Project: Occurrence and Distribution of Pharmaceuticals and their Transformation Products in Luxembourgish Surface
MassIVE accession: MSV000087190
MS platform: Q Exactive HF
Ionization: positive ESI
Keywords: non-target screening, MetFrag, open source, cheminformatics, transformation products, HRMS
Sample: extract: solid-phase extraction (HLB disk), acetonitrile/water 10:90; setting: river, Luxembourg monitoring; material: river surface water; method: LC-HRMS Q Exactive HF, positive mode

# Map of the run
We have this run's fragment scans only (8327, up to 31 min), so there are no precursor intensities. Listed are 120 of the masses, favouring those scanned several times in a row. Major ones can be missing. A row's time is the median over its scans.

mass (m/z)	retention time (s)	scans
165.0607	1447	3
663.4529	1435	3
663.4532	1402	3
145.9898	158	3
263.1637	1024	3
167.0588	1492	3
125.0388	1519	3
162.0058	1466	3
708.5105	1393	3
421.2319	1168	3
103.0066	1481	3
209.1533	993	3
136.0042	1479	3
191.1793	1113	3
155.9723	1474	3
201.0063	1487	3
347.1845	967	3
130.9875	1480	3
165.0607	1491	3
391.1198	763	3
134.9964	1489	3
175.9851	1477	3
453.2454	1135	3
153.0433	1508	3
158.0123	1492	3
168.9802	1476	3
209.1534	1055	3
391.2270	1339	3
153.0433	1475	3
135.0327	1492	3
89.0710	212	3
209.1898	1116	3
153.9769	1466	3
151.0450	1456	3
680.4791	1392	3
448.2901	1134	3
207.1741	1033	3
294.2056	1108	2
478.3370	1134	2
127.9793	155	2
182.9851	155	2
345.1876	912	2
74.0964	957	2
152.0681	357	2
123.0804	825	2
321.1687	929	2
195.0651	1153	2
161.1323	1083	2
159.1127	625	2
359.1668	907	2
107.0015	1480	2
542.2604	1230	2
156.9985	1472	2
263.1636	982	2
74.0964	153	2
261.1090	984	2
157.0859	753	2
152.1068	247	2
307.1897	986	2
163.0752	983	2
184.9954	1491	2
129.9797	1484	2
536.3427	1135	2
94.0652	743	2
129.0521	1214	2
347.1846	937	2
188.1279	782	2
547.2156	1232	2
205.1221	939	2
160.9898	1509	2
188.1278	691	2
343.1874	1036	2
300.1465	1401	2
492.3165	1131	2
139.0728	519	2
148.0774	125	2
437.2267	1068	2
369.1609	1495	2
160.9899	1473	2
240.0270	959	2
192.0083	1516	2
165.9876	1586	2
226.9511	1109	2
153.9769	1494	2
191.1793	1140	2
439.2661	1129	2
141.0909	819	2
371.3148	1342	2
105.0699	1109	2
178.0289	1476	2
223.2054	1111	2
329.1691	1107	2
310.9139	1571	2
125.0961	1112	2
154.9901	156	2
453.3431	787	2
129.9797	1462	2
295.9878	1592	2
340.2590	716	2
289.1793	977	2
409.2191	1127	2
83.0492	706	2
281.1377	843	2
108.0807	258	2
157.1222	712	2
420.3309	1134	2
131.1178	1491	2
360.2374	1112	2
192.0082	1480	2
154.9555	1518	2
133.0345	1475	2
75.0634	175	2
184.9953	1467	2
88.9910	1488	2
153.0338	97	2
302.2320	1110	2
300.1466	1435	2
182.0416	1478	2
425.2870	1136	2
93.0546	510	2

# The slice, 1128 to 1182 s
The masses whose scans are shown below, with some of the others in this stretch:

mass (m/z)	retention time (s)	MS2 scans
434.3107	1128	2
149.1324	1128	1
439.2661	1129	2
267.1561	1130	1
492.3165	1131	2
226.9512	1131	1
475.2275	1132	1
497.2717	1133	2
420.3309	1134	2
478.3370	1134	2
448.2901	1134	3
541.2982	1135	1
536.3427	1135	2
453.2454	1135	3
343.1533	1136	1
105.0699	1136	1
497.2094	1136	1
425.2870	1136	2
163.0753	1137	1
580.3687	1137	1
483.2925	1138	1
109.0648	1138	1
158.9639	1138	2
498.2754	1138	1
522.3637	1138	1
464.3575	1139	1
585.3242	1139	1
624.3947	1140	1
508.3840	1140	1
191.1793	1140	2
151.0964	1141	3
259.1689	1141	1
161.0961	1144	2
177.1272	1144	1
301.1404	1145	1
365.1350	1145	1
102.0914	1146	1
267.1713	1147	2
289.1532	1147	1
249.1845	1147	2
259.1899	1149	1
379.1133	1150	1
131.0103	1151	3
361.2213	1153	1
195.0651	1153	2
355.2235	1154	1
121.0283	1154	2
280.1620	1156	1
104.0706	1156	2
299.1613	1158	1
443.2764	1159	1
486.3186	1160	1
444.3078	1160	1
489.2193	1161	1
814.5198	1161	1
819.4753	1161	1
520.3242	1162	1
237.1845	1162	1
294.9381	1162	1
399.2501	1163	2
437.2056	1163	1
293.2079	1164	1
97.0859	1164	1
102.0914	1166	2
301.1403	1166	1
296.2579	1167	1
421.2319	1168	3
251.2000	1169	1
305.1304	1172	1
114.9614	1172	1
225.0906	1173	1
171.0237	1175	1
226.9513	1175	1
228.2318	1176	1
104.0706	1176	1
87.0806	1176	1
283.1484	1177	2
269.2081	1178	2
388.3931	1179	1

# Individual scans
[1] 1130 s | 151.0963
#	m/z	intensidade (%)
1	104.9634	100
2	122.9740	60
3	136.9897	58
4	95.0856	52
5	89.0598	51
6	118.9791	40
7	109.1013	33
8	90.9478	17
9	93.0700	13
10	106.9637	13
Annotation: C6H15O4+; most likely C6H14O4 as [M+H]+. No structure assigned. Some main peaks are unassigned, so the spectrum may be mixed.

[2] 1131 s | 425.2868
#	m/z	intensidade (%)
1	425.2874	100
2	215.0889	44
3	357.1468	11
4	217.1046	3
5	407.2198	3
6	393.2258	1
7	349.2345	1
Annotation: C22H42NaO6+; most likely C22H42O6 as [M+Na]+. No structure assigned. This ion alone may not settle the call.
Annotated peaks: 425.2874 precursor; 217.1046 C8H18NaO5+; 215.0889 C8H16NaO5+

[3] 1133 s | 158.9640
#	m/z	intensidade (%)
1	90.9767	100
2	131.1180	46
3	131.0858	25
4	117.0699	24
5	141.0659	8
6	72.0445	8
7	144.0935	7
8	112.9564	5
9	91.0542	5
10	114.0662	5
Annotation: Reads as salt cluster ion. This scan alone may not settle the call.

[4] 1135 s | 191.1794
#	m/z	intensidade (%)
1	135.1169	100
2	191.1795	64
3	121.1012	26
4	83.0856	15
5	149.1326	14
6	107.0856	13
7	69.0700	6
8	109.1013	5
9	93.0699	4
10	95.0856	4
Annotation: Composition C14H23+; not identified further.
Annotated peaks: 191.1795 precursor; 149.1326 C11H17+; 135.1169 C10H15+; 121.1012 C9H13+; 109.1013 C8H13+; 107.0856 C8H11+; 93.0699 C7H9+; 83.0856 C6H11+; 69.0700 C5H9+

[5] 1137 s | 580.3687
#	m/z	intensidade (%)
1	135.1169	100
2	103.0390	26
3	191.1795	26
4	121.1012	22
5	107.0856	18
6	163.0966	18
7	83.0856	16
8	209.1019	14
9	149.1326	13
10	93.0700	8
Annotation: C28H54NO11+; most likely C28H50O11 as [M+NH4]+. No structure assigned.
Annotated peaks: 209.1019 C8H17O6+; 191.1795 C14H23+; 163.0966 C7H15O4+; 149.1326 C11H17+; 135.1169 C10H15+; 121.1012 C9H13+; 107.0856 C8H11+; 103.0390 C4H7O3+; 93.0700 C7H9+; 83.0856 C6H11+

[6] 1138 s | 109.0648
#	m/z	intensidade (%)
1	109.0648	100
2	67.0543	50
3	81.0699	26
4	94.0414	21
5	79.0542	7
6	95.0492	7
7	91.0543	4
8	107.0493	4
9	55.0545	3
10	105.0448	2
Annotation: C7H9O+; most likely C7H8O as [M+H]+. No structure assigned.
Annotated peaks: 109.0648 precursor; 95.0492 C6H7O+; 94.0414 C6H6O+•; 91.0543 C7H7+; 81.0699 C6H9+; 79.0542 C6H7+; 67.0543 C5H7+; 55.0545 C4H7+

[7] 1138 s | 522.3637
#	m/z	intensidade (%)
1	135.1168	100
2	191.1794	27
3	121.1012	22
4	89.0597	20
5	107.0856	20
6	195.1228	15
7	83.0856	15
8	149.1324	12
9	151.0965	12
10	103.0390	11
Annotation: C26H52NO9+; most likely C26H48O9 as [M+NH4]+. No structure assigned.
Annotated peaks: 195.1228 C8H19O5+; 191.1794 C14H23+; 151.0965 C6H15O4+; 149.1324 C11H17+; 135.1168 C10H15+; 121.1012 C9H13+; 107.0856 C8H11+; 103.0390 C4H7O3+; 89.0597 C4H9O2+; 83.0856 C6H11+

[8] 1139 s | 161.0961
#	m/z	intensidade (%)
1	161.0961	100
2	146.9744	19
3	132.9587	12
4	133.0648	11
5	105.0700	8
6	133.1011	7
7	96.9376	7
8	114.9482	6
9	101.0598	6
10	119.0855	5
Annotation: Composition C11H13O+; not identified further.

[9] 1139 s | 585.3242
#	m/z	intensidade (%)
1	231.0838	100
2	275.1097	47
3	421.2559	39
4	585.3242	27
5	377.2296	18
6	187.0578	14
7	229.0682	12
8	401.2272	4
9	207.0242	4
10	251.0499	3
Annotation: Appears at about the same time as scan 5, and the two masses fit one molecule, C28H50O11, as [M+NH4]+ there and [M+Na]+ here. So this ion is probably C28H50NaO11+.
Annotated peaks: 585.3242 precursor; 421.2559 C22H38NaO6+; 377.2296 C20H34NaO5+; 275.1097 C10H20NaO7+; 231.0838 C8H16NaO6+; 229.0682 C8H14NaO6+; 187.0578 C6H12NaO5+

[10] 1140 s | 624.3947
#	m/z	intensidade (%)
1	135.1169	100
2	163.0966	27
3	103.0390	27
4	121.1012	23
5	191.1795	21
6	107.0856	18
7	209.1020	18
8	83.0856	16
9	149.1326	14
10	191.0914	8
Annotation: Candidate ion formulas, none certain: C30H58NO12+, score 0.73. Under C30H58NO12+: peaks explained: 209.1020 C8H17O6+, 191.1795 C14H23+, 191.0914 C8H15O5+, 163.0966 C7H15O4+, 149.1326 C11H17+, 135.1169 C10H15+, 121.1012 C9H13+, 107.0856 C8H11+, 103.0390 C4H7O3+, 83.0856 C6H11+. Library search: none.

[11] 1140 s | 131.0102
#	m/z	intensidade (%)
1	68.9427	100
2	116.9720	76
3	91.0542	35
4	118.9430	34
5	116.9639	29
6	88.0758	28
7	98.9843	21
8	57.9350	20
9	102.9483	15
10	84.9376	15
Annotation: Reads as inorganic or metal-containing ion.

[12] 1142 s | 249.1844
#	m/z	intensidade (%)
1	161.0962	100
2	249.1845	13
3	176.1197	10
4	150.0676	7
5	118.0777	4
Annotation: Tentative composition C16H25O2+.
Annotated peaks: 249.1845 precursor; 161.0962 C11H13O+

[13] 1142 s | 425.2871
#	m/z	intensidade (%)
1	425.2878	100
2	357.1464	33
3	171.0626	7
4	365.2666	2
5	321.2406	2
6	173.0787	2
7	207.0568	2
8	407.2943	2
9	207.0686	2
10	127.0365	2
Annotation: Tentative composition C22H42NaO6+.

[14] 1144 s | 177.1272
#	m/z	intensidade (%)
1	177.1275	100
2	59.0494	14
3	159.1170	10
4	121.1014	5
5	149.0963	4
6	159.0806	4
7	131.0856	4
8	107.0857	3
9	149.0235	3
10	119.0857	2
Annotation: Composition C12H17O+; not identified further.
Annotated peaks: 177.1275 precursor; 159.1170 C12H15+; 149.0963 C10H13O+; 131.0856 C10H11+; 121.1014 C9H13+; 119.0857 C9H11+; 107.0857 C8H11+; 59.0494 C3H7O+

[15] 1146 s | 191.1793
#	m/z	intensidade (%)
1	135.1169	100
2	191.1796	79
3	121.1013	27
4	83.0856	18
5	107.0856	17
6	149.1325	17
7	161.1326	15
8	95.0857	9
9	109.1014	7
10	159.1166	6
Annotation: Composition C14H23+; not identified further.
Annotated peaks: 191.1796 precursor; 161.1326 C12H17+; 149.1325 C11H17+; 135.1169 C10H15+; 121.1013 C9H13+; 109.1014 C8H13+; 107.0856 C8H11+; 95.0857 C7H11+; 83.0856 C6H11+

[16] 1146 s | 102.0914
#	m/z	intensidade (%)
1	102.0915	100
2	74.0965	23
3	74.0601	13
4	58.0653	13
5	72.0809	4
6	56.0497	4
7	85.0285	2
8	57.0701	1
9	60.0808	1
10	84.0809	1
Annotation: Composition C5H12NO+; not identified further.
Annotated peaks: 102.0915 precursor; 84.0809 C5H10N+; 74.0965 C4H12N+; 74.0601 C3H8NO+; 72.0809 C4H10N+; 60.0808 C3H10N+; 58.0653 C3H8N+; 57.0701 C4H9+; 56.0497 C3H6N+

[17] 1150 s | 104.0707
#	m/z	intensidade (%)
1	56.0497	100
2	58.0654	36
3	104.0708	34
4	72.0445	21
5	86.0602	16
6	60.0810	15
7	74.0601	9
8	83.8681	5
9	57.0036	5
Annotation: Composition C4H10NO2+; not identified further.
Annotated peaks: 104.0708 precursor; 86.0602 C4H8NO+; 74.0601 C3H8NO+; 72.0445 C3H6NO+; 60.0810 C3H10N+; 58.0654 C3H8N+; 56.0497 C3H6N+

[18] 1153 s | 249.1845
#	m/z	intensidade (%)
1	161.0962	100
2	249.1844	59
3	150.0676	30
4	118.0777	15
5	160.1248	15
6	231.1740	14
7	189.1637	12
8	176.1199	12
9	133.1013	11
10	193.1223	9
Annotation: Tentative composition C16H25O2+.
Annotated peaks: 249.1844 precursor; 231.1740 C16H23O+; 193.1223 C12H17O2+; 189.1637 C14H21+; 176.1199 C12H16O+•; 161.0962 C11H13O+; 160.1248 C12H16+•; 150.0676 C9H10O2+•; 133.1013 C10H13+; 118.0777 C9H10+•

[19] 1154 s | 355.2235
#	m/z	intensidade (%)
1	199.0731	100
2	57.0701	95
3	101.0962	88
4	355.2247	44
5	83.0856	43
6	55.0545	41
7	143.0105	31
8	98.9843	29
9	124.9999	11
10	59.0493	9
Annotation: C16H36O6P+; most likely C16H35O6P as [M+H]+. No structure assigned. Likely class: Organic phosphoric acids and derivatives.
Annotated peaks: 355.2247 precursor; 199.0731 C6H16O5P+; 143.0105 C2H8O5P+; 124.9999 C2H6O4P+; 101.0962 C6H13O+; 98.9843 H4O4P+; 83.0856 C6H11+; 59.0493 C3H7O+; 57.0701 C4H9+; 55.0545 C4H7+
Chance of each structure for C16H35O6P [M+H]+: CCCCOCCOP(=O)(OCCCC)OCCOCCCC (in silico): 0.22; not listed: 0.78

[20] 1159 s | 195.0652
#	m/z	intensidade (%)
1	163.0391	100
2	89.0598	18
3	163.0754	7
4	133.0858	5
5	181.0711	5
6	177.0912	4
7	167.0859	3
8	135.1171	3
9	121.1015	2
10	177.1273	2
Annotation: C10H11O4+; most likely C10H10O4 as [M+H]+. No structure assigned.
Annotated peaks: 163.0391 C9H7O3+

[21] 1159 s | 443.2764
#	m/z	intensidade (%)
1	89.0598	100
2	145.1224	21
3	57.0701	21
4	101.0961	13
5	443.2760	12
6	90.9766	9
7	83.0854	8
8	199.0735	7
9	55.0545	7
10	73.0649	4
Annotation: C20H44O8P+; most likely C20H43O8P as [M+H]+. No structure assigned. Likely class: Organic phosphoric acids and derivatives.
Annotated peaks: 443.2760 precursor; 199.0735 C6H16O5P+; 145.1224 C8H17O2+; 101.0961 C6H13O+; 89.0598 C4H9O2+; 83.0854 C6H11+; 73.0649 C4H9O+; 57.0701 C4H9+; 55.0545 C4H7+
Chance of each structure for C20H43O8P [M+H]+: CCCCOCCOCCOP(=O)(OCCOCCCC)OCCOCCCC (in silico): 0.09; CCCCOCCOCCOP(=O)(OCCCC)OCCOCCOCCCC (in silico): 0.08; not listed: 0.83

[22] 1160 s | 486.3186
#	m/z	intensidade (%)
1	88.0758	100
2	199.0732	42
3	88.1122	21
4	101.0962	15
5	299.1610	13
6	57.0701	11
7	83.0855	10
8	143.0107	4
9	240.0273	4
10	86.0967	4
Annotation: Candidate ion formulas, none certain: C22H49NO8P+, score 0.52. The first would be C22H48NO8P as [M+H]+. Under C22H49NO8P+: assigned ions: 299.1610 C12H28O6P+, 199.0732 C6H16O5P+, 143.0107 C2H8O5P+, 101.0962 C6H13O+, 88.1122 C5H14N+, 88.0758 C4H10NO+, 83.0855 C6H11+, 57.0701 C4H9+. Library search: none.

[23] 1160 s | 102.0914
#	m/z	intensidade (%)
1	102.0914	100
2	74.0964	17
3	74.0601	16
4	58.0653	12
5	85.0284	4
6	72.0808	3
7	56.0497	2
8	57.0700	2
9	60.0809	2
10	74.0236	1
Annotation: Composition C5H12NO+; not identified further.
Annotated peaks: 102.0914 precursor; 74.0964 C4H12N+; 74.0601 C3H8NO+; 72.0808 C4H10N+; 60.0809 C3H10N+; 58.0653 C3H8N+; 57.0700 C4H9+; 56.0497 C3H6N+

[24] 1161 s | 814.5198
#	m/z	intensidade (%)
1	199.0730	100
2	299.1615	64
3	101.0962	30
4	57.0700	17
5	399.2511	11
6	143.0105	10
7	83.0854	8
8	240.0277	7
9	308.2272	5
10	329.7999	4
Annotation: [2M+NH4]+ of C18H39O7P; a weak lead is Tri(butoxyethyl)phosphate, CCCCOCCOP(=O)(OCCOCCCC)OCCOCCCC or something close to it. This ion alone may not settle the call.
Annotated peaks: 399.2511 C18H40O7P+; 299.1615 C12H28O6P+; 240.0277 C6H11NO7P+; 199.0730 C6H16O5P+; 143.0105 C2H8O5P+; 101.0962 C6H13O+; 83.0854 C6H11+; 57.0700 C4H9+

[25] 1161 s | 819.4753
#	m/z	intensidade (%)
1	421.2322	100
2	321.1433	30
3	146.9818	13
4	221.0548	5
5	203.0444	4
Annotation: Elutes with scan 24, and together they fit one molecule, C18H39O7P, as [2M+NH4]+ there and [2M+Na]+ here. The ion is then C36H78NaO14P2+.
Annotated peaks: 421.2322 C18H39NaO7P+; 321.1433 C12H27NaO6P+; 221.0548 C6H15NaO5P+

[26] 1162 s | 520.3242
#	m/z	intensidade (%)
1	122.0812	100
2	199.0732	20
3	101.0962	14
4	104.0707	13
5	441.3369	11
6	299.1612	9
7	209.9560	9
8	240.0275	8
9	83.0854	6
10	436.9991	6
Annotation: By mass alone: 122.0812 C4H12NO3+, 104.0707 C4H10NO2+, 101.0962 C6H13O+, 83.0854 C6H11+. No formula scored well. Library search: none.

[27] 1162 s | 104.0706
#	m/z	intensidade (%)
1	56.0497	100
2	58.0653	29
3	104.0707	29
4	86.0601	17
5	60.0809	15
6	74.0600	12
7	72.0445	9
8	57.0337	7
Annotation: Composition C4H10NO2+; not identified further.
Annotated peaks: 104.0707 precursor; 86.0601 C4H8NO+; 74.0600 C3H8NO+; 72.0445 C3H6NO+; 60.0809 C3H10N+; 58.0653 C3H8N+; 57.0337 C3H5O+; 56.0497 C3H6N+

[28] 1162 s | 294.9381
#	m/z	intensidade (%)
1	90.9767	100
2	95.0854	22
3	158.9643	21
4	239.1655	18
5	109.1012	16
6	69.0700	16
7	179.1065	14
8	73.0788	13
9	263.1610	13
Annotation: By mass alone: 69.0700 C5H9+. No formula scored well. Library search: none.

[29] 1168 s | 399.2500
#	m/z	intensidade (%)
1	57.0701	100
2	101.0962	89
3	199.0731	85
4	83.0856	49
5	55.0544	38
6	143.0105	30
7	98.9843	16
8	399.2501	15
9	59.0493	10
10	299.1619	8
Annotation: C18H39O7P, seen as [M+H]+. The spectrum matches Tri(butoxyethyl)phosphate, CCCCOCCOP(=O)(OCCOCCCC)OCCOCCCC (MSI level 2).
Annotated peaks: 399.2501 precursor; 299.1619 C12H28O6P+; 199.0731 C6H16O5P+; 143.0105 C2H8O5P+; 101.0962 C6H13O+; 98.9843 H4O4P+; 83.0856 C6H11+; 59.0493 C3H7O+; 57.0701 C4H9+; 55.0544 C4H7+

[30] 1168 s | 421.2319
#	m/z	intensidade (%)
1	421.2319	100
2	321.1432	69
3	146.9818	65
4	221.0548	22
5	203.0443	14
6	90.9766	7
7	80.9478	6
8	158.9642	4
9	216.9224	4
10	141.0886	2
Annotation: C18H39NaO7P+; most likely C18H39O7P as [M+Na]+. No structure assigned. Likely class: Organic phosphoric acids and derivatives.
Annotated peaks: 421.2319 precursor; 321.1432 C12H27NaO6P+; 221.0548 C6H15NaO5P+; 203.0443 C6H13NaO4P+; 146.9818 C2H5NaO4P+
Chance of each structure for C18H39O7P [M+Na]+: Tri(butoxyethyl)phosphate, CCCCOCCOP(=O)(OCCOCCCC)OCCOCCCC: 0.17; not listed: 0.83

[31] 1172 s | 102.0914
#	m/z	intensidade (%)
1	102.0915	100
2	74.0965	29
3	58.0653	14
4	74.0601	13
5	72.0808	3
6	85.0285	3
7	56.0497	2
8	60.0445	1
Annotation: Composition C5H12NO+; not identified further.
Annotated peaks: 102.0915 precursor; 74.0965 C4H12N+; 74.0601 C3H8NO+; 72.0808 C4H10N+; 60.0445 C2H6NO+; 58.0653 C3H8N+; 56.0497 C3H6N+

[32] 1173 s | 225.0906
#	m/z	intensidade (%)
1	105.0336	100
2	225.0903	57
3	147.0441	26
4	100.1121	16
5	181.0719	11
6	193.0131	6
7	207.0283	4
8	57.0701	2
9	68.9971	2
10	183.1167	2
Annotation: Likely Dibenzoylmethane, O=C(CC(=O)c1ccccc1)c1ccccc1 (C15H12O2, [M+H]+).
Annotated peaks: 225.0903 precursor; 147.0441 C9H7O2+ from *C(=O)CC(=O)c1ccccc1; 105.0336 C7H5O+ benzoyl
Chance of each structure for C15H12O2 [M+H]+: Dibenzoylmethane, O=C(CC(=O)c1ccccc1)c1ccccc1: 0.74; not listed: 0.26

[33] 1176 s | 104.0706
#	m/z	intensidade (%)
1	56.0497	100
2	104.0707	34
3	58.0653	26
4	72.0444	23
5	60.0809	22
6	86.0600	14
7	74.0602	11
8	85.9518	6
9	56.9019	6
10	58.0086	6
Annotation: Composition C4H10NO2+; not identified further.
Annotated peaks: 104.0707 precursor; 86.0600 C4H8NO+; 74.0602 C3H8NO+; 72.0444 C3H6NO+; 60.0809 C3H10N+; 58.0653 C3H8N+; 56.0497 C3H6N+

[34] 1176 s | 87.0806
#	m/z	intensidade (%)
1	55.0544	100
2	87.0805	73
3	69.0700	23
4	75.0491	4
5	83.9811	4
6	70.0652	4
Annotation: C5H11O+; most likely C5H10O as [M+H]+. No structure assigned.
Annotated peaks: 87.0805 precursor; 69.0700 C5H9+; 55.0544 C4H7+
Chance of each structure for C5H10O [M+H]+: Pentanal, CCCCC=O: 0.06; 2-Pentanone, CCCC(C)=O: 0.05; Isovaleraldehyde, CC(C)CC=O: 0.05; not listed: 0.84

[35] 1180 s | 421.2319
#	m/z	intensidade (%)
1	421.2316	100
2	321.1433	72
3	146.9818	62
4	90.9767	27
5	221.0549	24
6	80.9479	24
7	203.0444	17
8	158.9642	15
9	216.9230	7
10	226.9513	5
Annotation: C18H39NaO7P+; most likely C18H39O7P as [M+Na]+. No structure assigned. Likely class: Organic phosphoric acids and derivatives.
Annotated peaks: 421.2316 precursor; 321.1433 C12H27NaO6P+; 221.0549 C6H15NaO5P+; 203.0444 C6H13NaO4P+; 146.9818 C2H5NaO4P+
Chance of each structure for C18H39O7P [M+Na]+: Tri(butoxyethyl)phosphate, CCCCOCCOP(=O)(OCCOCCCC)OCCOCCCC: 0.17; not listed: 0.83

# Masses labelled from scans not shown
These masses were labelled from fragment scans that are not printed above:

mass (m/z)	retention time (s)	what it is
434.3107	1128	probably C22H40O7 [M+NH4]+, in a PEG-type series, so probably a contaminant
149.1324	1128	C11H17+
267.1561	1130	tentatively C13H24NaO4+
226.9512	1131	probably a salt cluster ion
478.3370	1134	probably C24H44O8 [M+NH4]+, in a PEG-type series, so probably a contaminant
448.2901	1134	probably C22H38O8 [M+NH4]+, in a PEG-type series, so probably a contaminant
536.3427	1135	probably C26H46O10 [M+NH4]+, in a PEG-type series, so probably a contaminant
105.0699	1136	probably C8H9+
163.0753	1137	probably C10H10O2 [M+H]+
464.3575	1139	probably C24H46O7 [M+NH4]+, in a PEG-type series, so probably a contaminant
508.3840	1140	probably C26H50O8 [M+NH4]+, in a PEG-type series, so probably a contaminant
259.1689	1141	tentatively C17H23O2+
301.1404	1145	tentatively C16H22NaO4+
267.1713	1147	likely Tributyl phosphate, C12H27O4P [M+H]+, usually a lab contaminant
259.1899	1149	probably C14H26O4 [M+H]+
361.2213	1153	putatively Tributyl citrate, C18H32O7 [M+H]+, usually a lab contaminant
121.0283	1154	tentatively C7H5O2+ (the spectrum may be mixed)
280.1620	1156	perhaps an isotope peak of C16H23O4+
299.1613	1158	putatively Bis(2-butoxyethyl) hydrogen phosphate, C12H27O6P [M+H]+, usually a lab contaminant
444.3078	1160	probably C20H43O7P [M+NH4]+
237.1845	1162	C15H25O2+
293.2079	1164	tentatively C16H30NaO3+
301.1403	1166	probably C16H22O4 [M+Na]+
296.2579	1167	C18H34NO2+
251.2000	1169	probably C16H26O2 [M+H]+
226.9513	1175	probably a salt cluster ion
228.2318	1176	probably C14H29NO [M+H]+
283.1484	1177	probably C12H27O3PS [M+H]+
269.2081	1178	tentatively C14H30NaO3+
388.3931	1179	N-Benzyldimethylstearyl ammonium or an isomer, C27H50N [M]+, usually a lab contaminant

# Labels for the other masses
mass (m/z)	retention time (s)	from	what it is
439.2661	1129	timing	probably [M+Na]+ of the molecule that gives 434.3107 (C22H40O7), in a PEG-type series, so probably a contaminant
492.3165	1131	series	probably a PEG-type polymer or detergent, in a series 44.026 Da apart in neutral mass
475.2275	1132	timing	probably [M+2Na-H]+ of the molecule that gives 448.2901 (C22H38O8), in a PEG-type series, so probably a contaminant
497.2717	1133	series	probably a PEG-type polymer or detergent, in a series 44.026 Da apart in neutral mass
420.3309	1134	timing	probably [M+NH4]+ of the molecule that gives 425.2870 (C22H42O6)
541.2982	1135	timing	probably [M+Na]+ of the molecule that gives 536.3427 (C26H46O10), in a PEG-type series, so probably a contaminant
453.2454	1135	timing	probably [M+Na]+ of the molecule that gives 448.2901 (C22H38O8), in a PEG-type series, so probably a contaminant
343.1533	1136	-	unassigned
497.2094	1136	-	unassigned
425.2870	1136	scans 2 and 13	probably C22H42O6 [M+Na]+
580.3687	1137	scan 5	probably C28H50O11 [M+NH4]+, in a PEG-type series, so probably a contaminant
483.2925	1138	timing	probably [M+Na]+ of the molecule that gives 478.3370 (C24H44O8), in a PEG-type series, so probably a contaminant
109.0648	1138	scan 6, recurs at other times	probably C7H8O [M+H]+ (perhaps background, or a peak's tail)
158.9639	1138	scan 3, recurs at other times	probably a salt cluster ion (perhaps background, or a peak's tail)
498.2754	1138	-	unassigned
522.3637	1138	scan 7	probably C26H48O9 [M+NH4]+, in a PEG-type series, so probably a contaminant
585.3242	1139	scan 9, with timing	probably [M+Na]+ of the molecule that gives 580.3687 (C28H50O11), in a PEG-type series, so probably a contaminant
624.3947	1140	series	probably a PEG-type polymer or detergent, in a series 44.026 Da apart in neutral mass
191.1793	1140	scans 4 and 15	C14H23+
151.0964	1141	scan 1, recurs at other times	probably C6H14O4 [M+H]+ (the spectrum may be mixed) (perhaps background, or a peak's tail)
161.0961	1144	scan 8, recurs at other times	probably C11H13O+ (perhaps background, or a peak's tail)
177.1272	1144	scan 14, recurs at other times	C12H17O+ (perhaps background, or a peak's tail)
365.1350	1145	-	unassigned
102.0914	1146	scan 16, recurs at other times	C5H12NO+ (perhaps background, or a peak's tail)
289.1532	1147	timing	probably [M+Na]+ of the molecule that gives 267.1713 (likely Tributyl phosphate), usually a lab contaminant
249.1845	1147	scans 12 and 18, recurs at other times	tentatively C16H25O2+ (perhaps background, or a peak's tail)
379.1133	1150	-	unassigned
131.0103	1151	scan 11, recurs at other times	probably an inorganic or metal-containing ion (perhaps background, or a peak's tail)
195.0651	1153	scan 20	probably C10H10O4 [M+H]+
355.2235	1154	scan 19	probably C16H35O6P [M+H]+
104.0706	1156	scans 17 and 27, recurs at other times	C4H10NO2+ (perhaps background, or a peak's tail)
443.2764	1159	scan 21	probably C20H43O8P [M+H]+
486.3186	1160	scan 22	unassigned
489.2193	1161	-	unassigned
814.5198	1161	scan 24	tentatively Tri(butoxyethyl)phosphate or an isomer, C18H39O7P [2M+NH4]+, usually a lab contaminant
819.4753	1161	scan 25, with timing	probably [2M+Na]+ of the molecule that gives 399.2501 (putatively Tri(butoxyethyl)phosphate), usually a lab contaminant
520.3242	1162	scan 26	unassigned
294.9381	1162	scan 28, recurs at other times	unassigned (perhaps background, or a peak's tail)
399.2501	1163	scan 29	putatively Tri(butoxyethyl)phosphate, C18H39O7P [M+H]+, usually a lab contaminant
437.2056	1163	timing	probably [M+K]+ of the molecule that gives 399.2501 (putatively Tri(butoxyethyl)phosphate), usually a lab contaminant
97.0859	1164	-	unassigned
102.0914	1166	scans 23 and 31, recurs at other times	C5H12NO+ (perhaps background, or a peak's tail)
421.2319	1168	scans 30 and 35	probably C18H39O7P [M+Na]+
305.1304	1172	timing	probably [M+Na]+ of the molecule that gives 283.1484 (C12H27O3PS)
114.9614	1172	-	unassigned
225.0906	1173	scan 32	likely Dibenzoylmethane, C15H12O2 [M+H]+
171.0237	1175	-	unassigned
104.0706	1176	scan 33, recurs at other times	C4H10NO2+ (perhaps background, or a peak's tail)
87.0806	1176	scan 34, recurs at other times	probably C5H10O [M+H]+ (perhaps background, or a peak's tail)

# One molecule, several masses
- At 1128 s, 2 masses probably come from one molecule, C22H40O7, in a PEG-type series, so probably a contaminant: 434.3107 [M+NH4]+ and 439.2661 [M+Na]+.
- At 1134 s, 2 masses probably come from one molecule, C24H44O8, in a PEG-type series, so probably a contaminant: 478.3370 [M+NH4]+ and 483.2925 [M+Na]+.
- At 1134 s, 3 masses probably come from one molecule, C22H38O8, in a PEG-type series, so probably a contaminant: 448.2901 [M+NH4]+, 453.2454 [M+Na]+ and 475.2275 [M+2Na-H]+.
- At 1135 s, 2 masses probably come from one molecule, C26H46O10, in a PEG-type series, so probably a contaminant: 536.3427 [M+NH4]+ and 541.2982 [M+Na]+.
- At 1136 s, 2 masses probably come from one molecule, C22H42O6: 425.2870 [M+Na]+ and 420.3309 [M+NH4]+.
- At 1137 s, 2 masses probably come from one molecule, C28H50O11, in a PEG-type series, so probably a contaminant: 580.3687 [M+NH4]+ and 585.3242 [M+Na]+.
- At 1147 s, 2 masses probably come from one molecule, likely Tributyl phosphate (C12H27O4P), usually a lab contaminant: 267.1713 [M+H]+ and 289.1532 [M+Na]+.
- At 1163 s, 3 masses probably come from one molecule, putatively Tri(butoxyethyl)phosphate (C18H39O7P), usually a lab contaminant: 399.2501 [M+H]+, 437.2056 [M+K]+ and 819.4753 [2M+Na]+.
- At 1177 s, 2 masses probably come from one molecule, C12H27O3PS: 283.1484 [M+H]+ and 305.1304 [M+Na]+.